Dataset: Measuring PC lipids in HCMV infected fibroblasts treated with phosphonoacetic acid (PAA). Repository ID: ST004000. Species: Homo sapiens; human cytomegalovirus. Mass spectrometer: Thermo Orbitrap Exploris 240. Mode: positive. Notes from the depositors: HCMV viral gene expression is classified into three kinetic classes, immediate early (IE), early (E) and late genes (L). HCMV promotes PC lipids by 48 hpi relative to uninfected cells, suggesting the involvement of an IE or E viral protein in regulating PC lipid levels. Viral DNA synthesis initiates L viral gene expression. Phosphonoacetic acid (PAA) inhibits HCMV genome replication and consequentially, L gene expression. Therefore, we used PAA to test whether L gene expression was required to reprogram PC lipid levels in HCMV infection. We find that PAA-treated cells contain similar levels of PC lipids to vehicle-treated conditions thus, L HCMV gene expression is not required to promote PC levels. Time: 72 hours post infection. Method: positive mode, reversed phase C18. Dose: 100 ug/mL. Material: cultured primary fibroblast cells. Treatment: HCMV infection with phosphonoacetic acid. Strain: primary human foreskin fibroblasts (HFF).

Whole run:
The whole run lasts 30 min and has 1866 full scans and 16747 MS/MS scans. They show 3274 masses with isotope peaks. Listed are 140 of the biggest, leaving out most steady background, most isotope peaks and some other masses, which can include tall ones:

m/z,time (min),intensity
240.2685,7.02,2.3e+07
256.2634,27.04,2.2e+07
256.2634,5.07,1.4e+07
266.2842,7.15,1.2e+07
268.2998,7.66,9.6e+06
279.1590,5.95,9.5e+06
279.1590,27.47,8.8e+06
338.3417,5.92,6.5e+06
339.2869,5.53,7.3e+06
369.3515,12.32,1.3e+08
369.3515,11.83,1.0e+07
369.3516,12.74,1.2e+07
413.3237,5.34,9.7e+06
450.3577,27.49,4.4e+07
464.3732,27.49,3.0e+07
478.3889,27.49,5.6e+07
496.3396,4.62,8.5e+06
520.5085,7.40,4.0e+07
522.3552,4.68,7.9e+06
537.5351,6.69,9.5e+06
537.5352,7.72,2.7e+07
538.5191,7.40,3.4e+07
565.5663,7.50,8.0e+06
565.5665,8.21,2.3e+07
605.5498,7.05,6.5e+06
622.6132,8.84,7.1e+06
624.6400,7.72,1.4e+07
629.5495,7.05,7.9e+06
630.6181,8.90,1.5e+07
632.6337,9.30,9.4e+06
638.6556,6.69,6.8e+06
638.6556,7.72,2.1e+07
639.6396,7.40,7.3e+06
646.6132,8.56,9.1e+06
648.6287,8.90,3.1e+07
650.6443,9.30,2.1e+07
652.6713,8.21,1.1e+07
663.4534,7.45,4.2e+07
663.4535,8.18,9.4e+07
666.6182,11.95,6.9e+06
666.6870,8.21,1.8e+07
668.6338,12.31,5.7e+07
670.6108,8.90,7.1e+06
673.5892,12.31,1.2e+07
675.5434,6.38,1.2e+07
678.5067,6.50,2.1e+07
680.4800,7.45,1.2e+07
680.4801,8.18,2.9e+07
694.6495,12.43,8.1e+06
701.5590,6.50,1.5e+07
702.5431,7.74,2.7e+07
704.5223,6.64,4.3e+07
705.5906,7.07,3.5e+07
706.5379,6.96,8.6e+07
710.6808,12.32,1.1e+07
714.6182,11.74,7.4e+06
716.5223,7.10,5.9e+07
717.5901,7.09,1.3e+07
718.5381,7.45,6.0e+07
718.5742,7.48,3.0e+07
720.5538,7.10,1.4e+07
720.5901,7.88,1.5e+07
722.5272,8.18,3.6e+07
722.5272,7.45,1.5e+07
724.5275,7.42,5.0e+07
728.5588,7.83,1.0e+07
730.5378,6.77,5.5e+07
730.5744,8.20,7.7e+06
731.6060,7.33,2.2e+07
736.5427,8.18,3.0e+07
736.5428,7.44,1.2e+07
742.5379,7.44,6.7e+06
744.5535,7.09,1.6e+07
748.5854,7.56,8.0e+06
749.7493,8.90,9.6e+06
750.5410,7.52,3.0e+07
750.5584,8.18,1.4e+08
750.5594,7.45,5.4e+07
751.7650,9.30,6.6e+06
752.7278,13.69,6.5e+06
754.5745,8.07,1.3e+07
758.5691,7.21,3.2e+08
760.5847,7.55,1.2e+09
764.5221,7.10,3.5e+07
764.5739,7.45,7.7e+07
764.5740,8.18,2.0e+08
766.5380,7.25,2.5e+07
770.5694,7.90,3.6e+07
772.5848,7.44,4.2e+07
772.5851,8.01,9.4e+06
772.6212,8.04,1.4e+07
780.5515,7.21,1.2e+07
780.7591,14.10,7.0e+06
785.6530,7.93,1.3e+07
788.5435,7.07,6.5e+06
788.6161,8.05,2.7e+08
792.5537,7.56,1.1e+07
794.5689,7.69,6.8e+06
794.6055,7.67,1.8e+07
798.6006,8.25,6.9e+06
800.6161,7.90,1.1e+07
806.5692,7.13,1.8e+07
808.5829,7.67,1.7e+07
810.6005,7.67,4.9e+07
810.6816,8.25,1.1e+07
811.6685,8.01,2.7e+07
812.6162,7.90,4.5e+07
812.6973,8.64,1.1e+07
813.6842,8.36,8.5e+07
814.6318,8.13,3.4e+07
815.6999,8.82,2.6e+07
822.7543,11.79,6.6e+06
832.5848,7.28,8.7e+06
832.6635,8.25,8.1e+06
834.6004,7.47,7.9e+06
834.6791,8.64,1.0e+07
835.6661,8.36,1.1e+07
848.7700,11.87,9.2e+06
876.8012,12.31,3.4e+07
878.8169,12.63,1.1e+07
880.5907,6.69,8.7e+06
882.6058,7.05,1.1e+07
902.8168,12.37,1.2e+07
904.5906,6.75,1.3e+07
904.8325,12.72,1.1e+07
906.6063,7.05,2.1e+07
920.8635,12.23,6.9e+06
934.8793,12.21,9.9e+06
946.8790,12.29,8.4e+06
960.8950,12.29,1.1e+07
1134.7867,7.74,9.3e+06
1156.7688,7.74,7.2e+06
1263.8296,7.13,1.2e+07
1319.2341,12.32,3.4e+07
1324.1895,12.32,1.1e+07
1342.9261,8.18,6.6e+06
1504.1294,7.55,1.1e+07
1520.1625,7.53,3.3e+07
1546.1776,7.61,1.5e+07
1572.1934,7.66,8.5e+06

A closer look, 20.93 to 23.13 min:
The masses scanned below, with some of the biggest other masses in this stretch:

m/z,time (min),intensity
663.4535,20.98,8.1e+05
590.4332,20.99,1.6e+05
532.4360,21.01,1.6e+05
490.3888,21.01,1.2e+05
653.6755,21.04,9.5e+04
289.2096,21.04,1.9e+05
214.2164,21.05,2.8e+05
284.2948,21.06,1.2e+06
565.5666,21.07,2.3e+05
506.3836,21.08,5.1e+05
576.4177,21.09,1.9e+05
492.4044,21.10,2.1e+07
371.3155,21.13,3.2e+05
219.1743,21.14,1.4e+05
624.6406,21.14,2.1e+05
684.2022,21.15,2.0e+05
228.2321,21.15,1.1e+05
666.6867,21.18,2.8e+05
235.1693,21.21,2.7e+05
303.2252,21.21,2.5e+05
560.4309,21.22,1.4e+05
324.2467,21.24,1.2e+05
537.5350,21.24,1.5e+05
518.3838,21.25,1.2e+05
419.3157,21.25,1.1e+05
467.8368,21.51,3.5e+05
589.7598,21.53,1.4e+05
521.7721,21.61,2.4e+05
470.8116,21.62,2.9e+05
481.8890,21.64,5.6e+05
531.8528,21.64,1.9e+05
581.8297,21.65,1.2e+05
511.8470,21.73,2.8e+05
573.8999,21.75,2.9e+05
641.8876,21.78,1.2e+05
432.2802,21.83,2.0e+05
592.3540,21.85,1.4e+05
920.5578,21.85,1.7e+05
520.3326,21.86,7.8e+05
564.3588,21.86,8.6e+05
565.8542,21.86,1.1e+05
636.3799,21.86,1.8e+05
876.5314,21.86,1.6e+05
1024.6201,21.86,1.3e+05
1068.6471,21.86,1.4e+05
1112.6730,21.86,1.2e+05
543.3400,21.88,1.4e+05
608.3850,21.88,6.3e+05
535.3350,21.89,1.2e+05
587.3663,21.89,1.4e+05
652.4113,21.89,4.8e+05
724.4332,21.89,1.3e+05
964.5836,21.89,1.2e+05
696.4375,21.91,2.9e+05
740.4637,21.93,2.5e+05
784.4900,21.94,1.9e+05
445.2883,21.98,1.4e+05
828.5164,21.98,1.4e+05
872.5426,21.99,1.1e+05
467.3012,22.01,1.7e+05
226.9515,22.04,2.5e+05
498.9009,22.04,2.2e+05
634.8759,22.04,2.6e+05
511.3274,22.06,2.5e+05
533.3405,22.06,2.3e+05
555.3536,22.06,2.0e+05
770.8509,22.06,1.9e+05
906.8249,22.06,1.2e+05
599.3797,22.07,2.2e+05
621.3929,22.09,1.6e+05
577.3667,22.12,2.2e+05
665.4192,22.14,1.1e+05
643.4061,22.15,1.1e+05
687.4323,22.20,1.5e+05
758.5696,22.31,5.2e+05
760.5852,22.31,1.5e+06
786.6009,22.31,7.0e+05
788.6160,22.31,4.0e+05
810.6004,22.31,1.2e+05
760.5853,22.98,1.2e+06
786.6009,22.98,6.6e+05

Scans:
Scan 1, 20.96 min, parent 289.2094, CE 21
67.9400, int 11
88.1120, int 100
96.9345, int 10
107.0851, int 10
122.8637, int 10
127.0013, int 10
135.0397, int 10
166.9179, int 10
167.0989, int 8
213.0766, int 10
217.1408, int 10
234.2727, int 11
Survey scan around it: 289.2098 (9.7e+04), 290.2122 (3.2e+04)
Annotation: No formula scored well. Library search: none.

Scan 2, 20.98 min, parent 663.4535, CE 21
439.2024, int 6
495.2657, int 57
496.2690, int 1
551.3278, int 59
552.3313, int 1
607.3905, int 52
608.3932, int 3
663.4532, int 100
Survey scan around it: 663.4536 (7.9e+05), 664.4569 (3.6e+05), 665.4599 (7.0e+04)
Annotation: Likely Tris(2,4-di-tert-butylphenyl)phosphate, CC(C)(C)c1ccc(OP(=O)(Oc2ccc(C(C)(C)C)cc2C(C)(C)C)Oc2ccc(C(C)(C)C)cc2C(C)(C)C)c(C(C)(C)C)c1 (C42H63O4P, [M+H]+). Confidence 0.81.
Structure candidates for C42H63O4P [M+H]+, most likely first:
  Tris(2,4-di-tert-butylphenyl)phosphate, CC(C)(C)c1ccc(OP(=O)(Oc2ccc(C(C)(C)C)cc2C(C)(C)C)Oc2ccc(C(C)(C)C)cc2C(C)(C)C)c(C(C)(C)C)c1 0.81
  none of these 0.19
Peak formulas, by exact mass:
  663.4532 C42H64O4P+ (precursor)
  607.3905 C38H56O4P+ (loss of C4H8)
  551.3278 C34H48O4P+ (loss of C8H16)
  495.2657 C30H40O4P+ (loss of C12H24)
  439.2024 C26H32O4P+

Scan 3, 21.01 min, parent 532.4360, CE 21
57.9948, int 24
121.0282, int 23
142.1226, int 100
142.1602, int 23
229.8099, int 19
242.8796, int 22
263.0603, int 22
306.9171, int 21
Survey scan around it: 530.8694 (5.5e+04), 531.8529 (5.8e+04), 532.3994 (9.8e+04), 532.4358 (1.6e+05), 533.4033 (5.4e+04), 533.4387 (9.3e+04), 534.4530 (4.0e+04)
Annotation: Candidate ion formulas, none certain: C33H58NO4+, score 0.32. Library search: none.

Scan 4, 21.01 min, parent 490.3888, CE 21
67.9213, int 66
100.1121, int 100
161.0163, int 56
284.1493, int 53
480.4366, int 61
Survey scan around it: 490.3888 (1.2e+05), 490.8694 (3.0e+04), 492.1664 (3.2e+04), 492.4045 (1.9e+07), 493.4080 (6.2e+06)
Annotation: Tentative composition C30H52NO4+. Some main peaks are unassigned, so the spectrum may be mixed.

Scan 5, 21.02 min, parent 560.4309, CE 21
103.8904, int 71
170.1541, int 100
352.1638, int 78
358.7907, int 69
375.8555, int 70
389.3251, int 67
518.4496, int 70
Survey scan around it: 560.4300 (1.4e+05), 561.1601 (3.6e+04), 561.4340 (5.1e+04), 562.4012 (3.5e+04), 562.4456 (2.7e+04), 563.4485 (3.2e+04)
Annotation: Tentative composition C34H58NO5+. Some main peaks are unassigned, so the spectrum may be mixed.

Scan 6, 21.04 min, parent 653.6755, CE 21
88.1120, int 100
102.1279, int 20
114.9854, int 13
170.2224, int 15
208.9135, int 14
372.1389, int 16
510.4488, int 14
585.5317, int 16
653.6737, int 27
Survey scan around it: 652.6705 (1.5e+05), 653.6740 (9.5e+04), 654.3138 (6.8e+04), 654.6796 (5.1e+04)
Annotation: No formula scored well. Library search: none.

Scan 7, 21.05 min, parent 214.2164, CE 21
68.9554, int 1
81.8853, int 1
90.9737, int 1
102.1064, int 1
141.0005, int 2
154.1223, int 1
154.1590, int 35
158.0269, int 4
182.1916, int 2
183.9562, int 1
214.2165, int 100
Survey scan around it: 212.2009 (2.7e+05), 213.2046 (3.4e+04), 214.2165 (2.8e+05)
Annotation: The ion is C13H28NO+. A better scan would help confirm this. Confidence 0.93.
Peak formulas, by exact mass:
  214.2165 C13H28NO+ (precursor)
  154.1590 C10H20N+ (loss of C3H8O)

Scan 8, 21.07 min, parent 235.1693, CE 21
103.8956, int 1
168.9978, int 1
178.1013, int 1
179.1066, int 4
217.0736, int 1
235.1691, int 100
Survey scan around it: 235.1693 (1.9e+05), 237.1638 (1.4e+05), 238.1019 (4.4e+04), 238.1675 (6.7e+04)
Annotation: Tentative composition C15H23O2+.

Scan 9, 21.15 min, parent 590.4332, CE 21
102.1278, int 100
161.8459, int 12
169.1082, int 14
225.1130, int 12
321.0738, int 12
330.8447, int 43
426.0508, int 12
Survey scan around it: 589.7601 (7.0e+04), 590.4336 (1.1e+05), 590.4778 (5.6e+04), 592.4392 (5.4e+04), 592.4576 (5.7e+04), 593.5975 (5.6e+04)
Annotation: No formula scored well. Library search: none. The spectrum may be mixed.

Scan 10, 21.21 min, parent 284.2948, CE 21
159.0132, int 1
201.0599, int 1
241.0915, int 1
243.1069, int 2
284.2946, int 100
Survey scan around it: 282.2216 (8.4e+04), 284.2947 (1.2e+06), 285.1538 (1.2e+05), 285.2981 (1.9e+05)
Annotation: The ion is C18H38NO+. Possibly formed in the source.

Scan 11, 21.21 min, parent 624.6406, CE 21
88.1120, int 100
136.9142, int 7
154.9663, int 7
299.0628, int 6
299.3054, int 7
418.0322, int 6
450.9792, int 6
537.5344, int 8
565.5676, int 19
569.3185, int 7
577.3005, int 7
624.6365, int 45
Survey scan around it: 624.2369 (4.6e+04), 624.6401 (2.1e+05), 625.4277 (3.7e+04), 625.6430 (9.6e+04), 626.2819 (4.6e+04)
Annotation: Precursor loses C3H9N to 565.5676. Candidate ion formulas, none certain: C39H82N3O2+, score 0.45. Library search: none.

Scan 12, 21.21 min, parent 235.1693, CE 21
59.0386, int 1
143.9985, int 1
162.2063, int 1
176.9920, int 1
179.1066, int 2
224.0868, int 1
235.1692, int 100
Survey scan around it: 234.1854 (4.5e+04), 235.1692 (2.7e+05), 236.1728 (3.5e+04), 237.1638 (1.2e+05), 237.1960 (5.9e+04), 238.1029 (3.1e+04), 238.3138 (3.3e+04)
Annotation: C15H23O2+; most likely C15H22O2 as [M+H]+. No structure assigned.

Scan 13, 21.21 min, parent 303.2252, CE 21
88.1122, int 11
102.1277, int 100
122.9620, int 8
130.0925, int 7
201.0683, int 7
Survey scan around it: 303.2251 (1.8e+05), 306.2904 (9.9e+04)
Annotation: No formula scored well. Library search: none.

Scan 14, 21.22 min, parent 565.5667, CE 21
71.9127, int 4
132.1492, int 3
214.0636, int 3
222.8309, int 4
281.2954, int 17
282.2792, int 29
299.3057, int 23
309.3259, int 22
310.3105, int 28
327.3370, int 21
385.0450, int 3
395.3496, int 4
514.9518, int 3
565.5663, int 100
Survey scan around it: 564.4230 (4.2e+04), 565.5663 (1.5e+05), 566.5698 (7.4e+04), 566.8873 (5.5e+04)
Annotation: [M+H]+ of C36H72N2O2; probably N-[2-(hexadecanoylamino)ethyl]octadecanamide, CCCCCCCCCCCCCCCCCC(=O)NCCNC(=O)CCCCCCCCCCCCCCC or a near isomer. Confidence 0.72.
Peak formulas, by exact mass:
  565.5663 C36H73N2O2+ (precursor)
  327.3370 C20H43N2O+
  310.3105 C20H40NO+
  309.3259 C20H41N2+
  299.3057 C18H39N2O+
  282.2792 C18H36NO+
  281.2954 C18H37N2+

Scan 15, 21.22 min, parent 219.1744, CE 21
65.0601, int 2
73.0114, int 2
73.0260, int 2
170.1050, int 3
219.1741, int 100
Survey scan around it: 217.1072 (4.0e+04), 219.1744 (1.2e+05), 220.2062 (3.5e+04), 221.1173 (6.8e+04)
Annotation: Tentative composition C15H23O+.

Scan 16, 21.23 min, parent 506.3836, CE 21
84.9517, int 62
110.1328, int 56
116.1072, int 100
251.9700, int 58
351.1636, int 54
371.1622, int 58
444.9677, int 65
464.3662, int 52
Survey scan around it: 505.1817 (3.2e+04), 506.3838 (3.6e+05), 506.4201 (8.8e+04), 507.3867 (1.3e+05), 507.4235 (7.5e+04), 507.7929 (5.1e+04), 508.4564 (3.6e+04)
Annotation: Tentative composition C30H52NO5+. Some main peaks are unassigned, so the spectrum may be mixed.

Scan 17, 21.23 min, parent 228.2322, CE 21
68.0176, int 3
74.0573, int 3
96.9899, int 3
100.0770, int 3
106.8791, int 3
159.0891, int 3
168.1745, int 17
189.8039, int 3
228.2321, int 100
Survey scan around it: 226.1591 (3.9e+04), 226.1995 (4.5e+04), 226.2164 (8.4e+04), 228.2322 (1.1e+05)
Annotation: C14H30NO+; most likely C14H29NO as [M+H]+. No structure assigned.

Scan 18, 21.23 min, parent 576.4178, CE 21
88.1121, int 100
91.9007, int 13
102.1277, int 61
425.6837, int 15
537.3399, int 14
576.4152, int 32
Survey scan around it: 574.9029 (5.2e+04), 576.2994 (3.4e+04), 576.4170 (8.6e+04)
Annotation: No formula scored well. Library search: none.

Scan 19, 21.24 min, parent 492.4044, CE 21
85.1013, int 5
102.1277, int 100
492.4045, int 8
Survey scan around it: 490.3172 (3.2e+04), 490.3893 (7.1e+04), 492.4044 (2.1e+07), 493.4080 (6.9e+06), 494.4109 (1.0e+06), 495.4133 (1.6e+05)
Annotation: Tentative composition C30H54NO4+. Confidence 0.55.
Peak formulas, by exact mass:
  492.4045 C30H54NO4+ (precursor)
  102.1277 C6H16N+
  85.1013 C6H13+

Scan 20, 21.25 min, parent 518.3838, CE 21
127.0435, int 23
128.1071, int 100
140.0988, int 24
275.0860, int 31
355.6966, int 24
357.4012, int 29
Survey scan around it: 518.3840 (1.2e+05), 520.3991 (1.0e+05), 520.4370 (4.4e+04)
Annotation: Tentative composition C31H52NO5+.

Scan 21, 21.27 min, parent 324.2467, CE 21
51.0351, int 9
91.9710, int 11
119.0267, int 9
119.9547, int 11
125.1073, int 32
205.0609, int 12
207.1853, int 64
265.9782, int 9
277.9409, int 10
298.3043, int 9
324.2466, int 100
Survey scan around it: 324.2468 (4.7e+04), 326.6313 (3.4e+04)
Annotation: Candidate ion formulas, none certain: C18H34N3S+, score 0.34. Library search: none.

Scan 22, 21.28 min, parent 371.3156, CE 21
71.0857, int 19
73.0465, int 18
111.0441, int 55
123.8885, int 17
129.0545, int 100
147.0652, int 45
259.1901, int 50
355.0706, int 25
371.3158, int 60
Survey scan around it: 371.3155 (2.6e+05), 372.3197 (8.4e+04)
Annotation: Likely Di(2-ethylhexyl) adipate, CCCCC(CC)COC(=O)CCCCC(=O)OCC(CC)CCCC (C22H42O4, [M+H]+). Confidence 0.90.
Structure candidates for C22H42O4 [M+H]+, most likely first:
  Di(2-ethylhexyl) adipate, CCCCC(CC)COC(=O)CCCCC(=O)OCC(CC)CCCC 0.90
  Dioctyl adipate, CCCCCCCCOC(=O)CCCCC(=O)OCCCCCCCC 0.03
  none of these 0.07
Peak formulas, by exact mass:
  371.3158 C22H43O4+ (precursor)
  259.1901 C14H27O4+ (loss of C8H16)
  147.0652 C6H11O4+
  129.0545 C6H9O3+
  111.0441 C6H7O2+
  71.0857 C5H11+

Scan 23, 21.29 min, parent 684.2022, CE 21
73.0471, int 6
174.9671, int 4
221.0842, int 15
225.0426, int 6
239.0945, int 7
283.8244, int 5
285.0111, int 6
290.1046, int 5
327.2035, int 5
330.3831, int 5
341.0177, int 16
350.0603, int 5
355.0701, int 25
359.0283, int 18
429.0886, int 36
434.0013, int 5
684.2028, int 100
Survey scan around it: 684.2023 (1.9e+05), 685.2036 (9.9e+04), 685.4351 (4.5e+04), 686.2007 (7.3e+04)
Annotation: Likely siloxane background ion. Confidence 0.95.

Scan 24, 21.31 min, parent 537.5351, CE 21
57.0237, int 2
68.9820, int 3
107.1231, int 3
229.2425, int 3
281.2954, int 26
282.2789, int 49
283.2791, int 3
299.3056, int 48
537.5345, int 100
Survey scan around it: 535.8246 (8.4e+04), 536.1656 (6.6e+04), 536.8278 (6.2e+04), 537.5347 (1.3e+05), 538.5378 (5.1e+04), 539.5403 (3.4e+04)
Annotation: Tentatively N-[2-(hexadecanoylamino)ethyl]hexadecanamide, CCCCCCCCCCCCCCCC(=O)NCCNC(=O)CCCCCCCCCCCCCCC or a related isomer (C34H68N2O2, [M+H]+). Confidence 0.50.
Structure candidates for C34H68N2O2 [M+H]+, most likely first:
  N-[2-(hexadecanoylamino)ethyl]hexadecanamide, CCCCCCCCCCCCCCCC(=O)NCCNC(=O)CCCCCCCCCCCCCCC 0.39
  none of these 0.61
Peak formulas, by exact mass:
  537.5345 C34H69N2O2+ (precursor)
  299.3056 C18H39N2O+
  282.2789 C18H36NO+
  281.2954 C18H37N2+

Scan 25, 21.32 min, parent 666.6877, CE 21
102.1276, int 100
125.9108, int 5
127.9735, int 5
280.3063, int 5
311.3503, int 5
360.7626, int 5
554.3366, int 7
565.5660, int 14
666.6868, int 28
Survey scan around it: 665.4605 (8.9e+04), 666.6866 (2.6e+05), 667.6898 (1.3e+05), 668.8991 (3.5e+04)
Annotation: Candidate ion formulas, none certain: C42H88N3O2+, score 0.10. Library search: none.

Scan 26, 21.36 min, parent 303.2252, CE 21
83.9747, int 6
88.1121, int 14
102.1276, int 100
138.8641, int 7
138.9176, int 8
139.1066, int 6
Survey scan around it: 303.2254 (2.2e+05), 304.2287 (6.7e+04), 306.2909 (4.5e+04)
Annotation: No formula scored well. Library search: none.

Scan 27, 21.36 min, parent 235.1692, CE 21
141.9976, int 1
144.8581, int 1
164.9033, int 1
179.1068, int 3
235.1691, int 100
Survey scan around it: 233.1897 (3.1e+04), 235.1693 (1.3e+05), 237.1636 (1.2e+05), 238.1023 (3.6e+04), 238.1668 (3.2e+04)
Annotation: Tentative composition C15H23O2+.

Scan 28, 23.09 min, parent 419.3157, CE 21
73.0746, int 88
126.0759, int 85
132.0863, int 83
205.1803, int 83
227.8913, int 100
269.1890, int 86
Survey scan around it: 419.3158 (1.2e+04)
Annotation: Tentative composition C26H43O4+. A better scan would help confirm this. Some main peaks are unassigned, so the spectrum may be mixed.

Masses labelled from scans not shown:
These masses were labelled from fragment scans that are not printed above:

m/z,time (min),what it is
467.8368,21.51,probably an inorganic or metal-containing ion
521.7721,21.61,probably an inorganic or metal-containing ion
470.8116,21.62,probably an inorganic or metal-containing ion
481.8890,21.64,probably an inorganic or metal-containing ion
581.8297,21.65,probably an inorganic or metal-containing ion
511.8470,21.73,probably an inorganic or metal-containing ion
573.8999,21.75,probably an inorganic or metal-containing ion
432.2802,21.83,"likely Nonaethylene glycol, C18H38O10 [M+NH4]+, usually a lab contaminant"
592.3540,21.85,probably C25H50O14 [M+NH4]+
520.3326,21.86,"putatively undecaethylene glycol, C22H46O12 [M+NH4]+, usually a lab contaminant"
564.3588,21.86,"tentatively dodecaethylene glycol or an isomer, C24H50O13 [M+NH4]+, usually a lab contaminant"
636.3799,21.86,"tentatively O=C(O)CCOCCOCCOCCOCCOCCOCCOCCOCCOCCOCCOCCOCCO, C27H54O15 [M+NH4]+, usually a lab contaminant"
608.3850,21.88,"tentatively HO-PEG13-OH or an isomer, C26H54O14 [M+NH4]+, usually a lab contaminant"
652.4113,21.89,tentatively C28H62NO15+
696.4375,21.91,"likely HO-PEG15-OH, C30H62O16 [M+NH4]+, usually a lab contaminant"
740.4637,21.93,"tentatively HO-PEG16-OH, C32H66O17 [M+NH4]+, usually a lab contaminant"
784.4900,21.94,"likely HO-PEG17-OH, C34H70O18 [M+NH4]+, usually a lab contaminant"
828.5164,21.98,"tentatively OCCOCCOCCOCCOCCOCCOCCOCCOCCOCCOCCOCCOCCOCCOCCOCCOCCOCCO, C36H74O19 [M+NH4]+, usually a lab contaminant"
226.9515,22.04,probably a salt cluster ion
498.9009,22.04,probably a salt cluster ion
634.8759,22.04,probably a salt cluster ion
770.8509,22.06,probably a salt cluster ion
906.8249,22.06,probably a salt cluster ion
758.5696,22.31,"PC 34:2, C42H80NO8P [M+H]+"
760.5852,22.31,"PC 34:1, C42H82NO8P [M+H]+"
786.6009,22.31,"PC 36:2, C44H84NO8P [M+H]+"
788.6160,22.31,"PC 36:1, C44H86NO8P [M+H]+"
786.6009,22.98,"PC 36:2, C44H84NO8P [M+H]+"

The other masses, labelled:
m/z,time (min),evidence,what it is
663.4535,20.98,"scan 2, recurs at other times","likely Tris(2,4-di-tert-butylphenyl)phosphate, C42H63O4P [M+H]+, usually a lab contaminant (perhaps background, or a peak's tail)"
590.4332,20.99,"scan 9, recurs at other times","unassigned (perhaps background, or a peak's tail)"
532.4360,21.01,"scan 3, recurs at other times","unassigned (perhaps background, or a peak's tail)"
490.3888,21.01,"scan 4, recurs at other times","tentatively C30H52NO4+ (the spectrum may be mixed) (perhaps background, or a peak's tail)"
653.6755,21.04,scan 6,unassigned
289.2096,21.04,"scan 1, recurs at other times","unassigned (perhaps background, or a peak's tail)"
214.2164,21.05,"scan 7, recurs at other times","probably C13H28NO+ (perhaps background, or a peak's tail)"
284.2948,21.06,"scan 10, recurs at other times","probably C18H38NO+ (perhaps background, or a peak's tail)"
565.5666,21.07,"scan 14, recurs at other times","likely N-[2-(hexadecanoylamino)ethyl]octadecanamide or an isomer, C36H72N2O2 [M+H]+, usually a lab contaminant (perhaps background, or a peak's tail)"
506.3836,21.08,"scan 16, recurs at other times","tentatively C30H52NO5+ (the spectrum may be mixed) (perhaps background, or a peak's tail)"
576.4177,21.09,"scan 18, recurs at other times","unassigned (perhaps background, or a peak's tail)"
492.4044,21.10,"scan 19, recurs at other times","tentatively C30H54NO4+ (perhaps background, or a peak's tail)"
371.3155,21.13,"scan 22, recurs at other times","likely Di(2-ethylhexyl) adipate, C22H42O4 [M+H]+, usually a lab contaminant (perhaps background, or a peak's tail)"
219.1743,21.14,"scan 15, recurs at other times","tentatively C15H23O+ (perhaps background, or a peak's tail)"
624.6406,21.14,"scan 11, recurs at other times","unassigned (perhaps background, or a peak's tail)"
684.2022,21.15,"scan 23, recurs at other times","probably a siloxane background ion (perhaps background, or a peak's tail)"
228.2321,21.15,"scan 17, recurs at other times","probably C14H29NO [M+H]+ (perhaps background, or a peak's tail)"
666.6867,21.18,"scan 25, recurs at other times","unassigned (perhaps background, or a peak's tail)"
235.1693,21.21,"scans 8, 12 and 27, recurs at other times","probably C15H22O2 [M+H]+ (perhaps background, or a peak's tail)"
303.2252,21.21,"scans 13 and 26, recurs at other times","unassigned (perhaps background, or a peak's tail)"
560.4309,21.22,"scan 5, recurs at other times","tentatively C34H58NO5+ (the spectrum may be mixed) (perhaps background, or a peak's tail)"
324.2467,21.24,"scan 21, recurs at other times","unassigned (perhaps background, or a peak's tail)"
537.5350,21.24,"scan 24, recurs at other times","tentatively N-[2-(hexadecanoylamino)ethyl]hexadecanamide or an isomer, C34H68N2O2 [M+H]+, usually a lab contaminant (perhaps background, or a peak's tail)"
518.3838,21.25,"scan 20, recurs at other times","tentatively C31H52NO5+ (perhaps background, or a peak's tail)"
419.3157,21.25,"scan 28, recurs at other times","tentatively C26H43O4+ (the spectrum may be mixed) (perhaps background, or a peak's tail)"
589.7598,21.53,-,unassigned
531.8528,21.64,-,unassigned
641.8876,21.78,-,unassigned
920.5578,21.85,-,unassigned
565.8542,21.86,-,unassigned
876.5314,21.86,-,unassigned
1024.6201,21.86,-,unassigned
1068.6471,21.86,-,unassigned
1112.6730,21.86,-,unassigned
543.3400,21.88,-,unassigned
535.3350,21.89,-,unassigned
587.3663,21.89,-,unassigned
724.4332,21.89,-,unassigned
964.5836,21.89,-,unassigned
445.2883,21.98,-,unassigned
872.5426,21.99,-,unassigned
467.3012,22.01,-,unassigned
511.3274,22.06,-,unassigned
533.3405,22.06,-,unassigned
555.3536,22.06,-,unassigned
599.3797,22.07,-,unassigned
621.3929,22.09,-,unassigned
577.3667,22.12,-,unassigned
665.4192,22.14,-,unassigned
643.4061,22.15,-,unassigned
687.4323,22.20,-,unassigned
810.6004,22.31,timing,probably [M+Na]+ of the molecule that gives 788.6160 (PC 36:1)
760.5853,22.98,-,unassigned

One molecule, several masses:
- At 22.31 min, 2 masses probably come from one molecule, PC 36:1 (C44H86NO8P): 788.6160 [M+H]+ and 810.6004 [M+Na]+.